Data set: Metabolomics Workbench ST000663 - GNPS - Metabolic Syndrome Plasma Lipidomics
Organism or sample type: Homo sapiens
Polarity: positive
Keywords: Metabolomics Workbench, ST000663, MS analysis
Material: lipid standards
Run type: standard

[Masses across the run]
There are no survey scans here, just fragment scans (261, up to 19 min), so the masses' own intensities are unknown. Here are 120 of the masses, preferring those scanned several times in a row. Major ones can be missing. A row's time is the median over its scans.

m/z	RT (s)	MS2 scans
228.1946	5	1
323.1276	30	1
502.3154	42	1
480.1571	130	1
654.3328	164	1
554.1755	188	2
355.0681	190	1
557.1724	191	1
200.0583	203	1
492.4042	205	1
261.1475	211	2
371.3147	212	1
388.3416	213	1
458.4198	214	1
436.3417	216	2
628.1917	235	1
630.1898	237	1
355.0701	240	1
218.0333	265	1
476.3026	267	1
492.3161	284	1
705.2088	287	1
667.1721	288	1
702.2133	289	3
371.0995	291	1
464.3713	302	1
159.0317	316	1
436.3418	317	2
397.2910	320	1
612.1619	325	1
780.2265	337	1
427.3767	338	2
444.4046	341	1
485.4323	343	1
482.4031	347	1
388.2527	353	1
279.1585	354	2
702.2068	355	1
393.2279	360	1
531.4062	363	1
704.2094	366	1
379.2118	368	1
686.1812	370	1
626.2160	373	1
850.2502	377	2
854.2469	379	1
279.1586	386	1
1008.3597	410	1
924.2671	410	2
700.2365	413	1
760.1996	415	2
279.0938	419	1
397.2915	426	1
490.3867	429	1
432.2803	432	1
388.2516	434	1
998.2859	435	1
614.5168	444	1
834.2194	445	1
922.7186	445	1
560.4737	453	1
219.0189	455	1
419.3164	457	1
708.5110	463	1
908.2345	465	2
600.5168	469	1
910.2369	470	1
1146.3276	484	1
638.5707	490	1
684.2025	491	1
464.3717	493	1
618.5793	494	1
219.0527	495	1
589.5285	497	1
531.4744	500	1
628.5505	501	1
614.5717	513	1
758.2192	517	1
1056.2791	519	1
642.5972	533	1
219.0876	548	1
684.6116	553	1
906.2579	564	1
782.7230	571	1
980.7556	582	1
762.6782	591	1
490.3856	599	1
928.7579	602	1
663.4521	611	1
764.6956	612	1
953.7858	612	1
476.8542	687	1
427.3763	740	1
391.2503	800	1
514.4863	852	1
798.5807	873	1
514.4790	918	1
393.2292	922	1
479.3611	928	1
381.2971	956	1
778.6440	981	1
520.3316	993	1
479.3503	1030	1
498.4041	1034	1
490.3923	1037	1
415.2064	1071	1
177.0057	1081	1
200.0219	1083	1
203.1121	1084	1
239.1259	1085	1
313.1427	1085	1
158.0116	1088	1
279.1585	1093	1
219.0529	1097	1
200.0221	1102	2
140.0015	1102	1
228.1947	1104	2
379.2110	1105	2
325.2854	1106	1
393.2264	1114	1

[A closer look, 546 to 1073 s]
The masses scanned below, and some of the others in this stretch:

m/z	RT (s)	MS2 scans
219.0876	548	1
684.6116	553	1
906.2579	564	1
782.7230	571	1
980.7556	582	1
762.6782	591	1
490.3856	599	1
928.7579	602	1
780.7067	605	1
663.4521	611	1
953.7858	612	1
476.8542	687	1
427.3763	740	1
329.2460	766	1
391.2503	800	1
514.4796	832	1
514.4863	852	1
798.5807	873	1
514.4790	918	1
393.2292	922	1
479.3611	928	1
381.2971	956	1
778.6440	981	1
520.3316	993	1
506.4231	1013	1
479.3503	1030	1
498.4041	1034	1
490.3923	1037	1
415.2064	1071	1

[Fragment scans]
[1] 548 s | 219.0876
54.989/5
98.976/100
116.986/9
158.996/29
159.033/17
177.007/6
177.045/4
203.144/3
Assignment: Likely metal adduct ion. Confidence 0.71.

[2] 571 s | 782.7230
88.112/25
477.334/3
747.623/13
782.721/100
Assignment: Tentative composition C48H96NO6+. Confidence 0.78.
Fragment ions:
- 782.721 = C48H96NO6+ precursor
- 88.112 = C5H14N+

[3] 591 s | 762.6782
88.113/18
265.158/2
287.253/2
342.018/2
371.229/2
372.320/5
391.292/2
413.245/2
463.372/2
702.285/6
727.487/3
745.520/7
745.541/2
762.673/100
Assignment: Fragments with one fitting formula: 88.113 C5H14N+. No confident formula. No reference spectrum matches.

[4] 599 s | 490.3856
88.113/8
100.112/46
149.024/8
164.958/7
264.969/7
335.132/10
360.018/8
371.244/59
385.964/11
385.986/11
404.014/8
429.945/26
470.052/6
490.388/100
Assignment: Fragments with one fitting formula: 100.112 C6H14N+, 88.113 C5H14N+. No confident formula. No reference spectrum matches.

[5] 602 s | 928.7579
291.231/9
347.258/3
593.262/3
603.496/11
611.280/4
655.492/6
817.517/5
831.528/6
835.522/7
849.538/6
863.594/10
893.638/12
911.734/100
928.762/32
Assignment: Tentative composition C57H102NO8+. This spectrum alone may not be enough to confirm it. Confidence 0.67.
Fragment ions:
- 928.762 = C57H102NO8+ precursor
- 911.734 = C57H99O8+
- 655.492 = C41H67O6+
- 603.496 = C38H67O5+
- 291.231 = C19H31O2+

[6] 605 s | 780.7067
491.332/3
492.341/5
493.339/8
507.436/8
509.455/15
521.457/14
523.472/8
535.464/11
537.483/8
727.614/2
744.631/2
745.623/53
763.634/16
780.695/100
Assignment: Composition C48H94NO6+; not identified further. This scan alone may not settle the call.

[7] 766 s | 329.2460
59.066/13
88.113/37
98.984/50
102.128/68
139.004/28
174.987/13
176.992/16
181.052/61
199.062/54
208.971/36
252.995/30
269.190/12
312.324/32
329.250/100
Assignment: Fragments with one fitting formula: 102.128 C6H16N+, 88.113 C5H14N+. No confident formula. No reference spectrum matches.

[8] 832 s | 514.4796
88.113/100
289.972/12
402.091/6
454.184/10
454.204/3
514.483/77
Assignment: Fragments with one fitting formula: 88.113 C5H14N+. Tentative formulas, best first: C31H64NO4+ 0.54. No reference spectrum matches.

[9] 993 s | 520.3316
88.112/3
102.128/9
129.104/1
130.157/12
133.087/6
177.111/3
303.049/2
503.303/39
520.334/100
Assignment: Tentative composition C22H50NO12+. This spectrum alone may not be enough to confirm it. Confidence 0.77.
Fragment ions:
- 520.334 = C22H50NO12+ precursor
- 503.303 = C22H47O12+
- 177.111 = C8H17O4+
- 133.087 = C6H13O3+

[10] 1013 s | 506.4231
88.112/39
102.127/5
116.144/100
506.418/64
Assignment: Fragments with one fitting formula: 116.144 C7H18N+, 88.112 C5H14N+. Tentative formulas, best first: C31H56NO4+ 0.14. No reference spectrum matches.

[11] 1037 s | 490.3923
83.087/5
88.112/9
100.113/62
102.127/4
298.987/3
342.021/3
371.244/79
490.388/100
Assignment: Fragments with one fitting formula: 100.113 C6H14N+, 88.112 C5H14N+. No confident formula. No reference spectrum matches.

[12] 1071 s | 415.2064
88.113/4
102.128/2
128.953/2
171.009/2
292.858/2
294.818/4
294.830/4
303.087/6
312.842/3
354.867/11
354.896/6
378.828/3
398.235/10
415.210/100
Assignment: Tentative composition C22H32NaO6+. This scan alone may not settle the call.

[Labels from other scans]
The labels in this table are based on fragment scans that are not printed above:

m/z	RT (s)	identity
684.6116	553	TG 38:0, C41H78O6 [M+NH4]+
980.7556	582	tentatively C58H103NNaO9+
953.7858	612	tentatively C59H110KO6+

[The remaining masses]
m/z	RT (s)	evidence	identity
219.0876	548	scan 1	probably a metal adduct ion
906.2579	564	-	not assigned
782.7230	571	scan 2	tentatively C48H96NO6+
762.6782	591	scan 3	not assigned
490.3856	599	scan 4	not assigned
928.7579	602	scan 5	tentatively C57H102NO8+
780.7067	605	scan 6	probably C48H94NO6+
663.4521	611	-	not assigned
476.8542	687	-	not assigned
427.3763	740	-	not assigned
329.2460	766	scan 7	not assigned
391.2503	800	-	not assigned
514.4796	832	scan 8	not assigned
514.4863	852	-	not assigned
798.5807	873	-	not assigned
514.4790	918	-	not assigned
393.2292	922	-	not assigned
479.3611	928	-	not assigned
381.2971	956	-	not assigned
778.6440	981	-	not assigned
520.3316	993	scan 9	tentatively C22H50NO12+
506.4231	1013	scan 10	not assigned
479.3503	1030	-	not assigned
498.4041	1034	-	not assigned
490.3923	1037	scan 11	not assigned
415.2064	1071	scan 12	tentatively C22H32NaO6+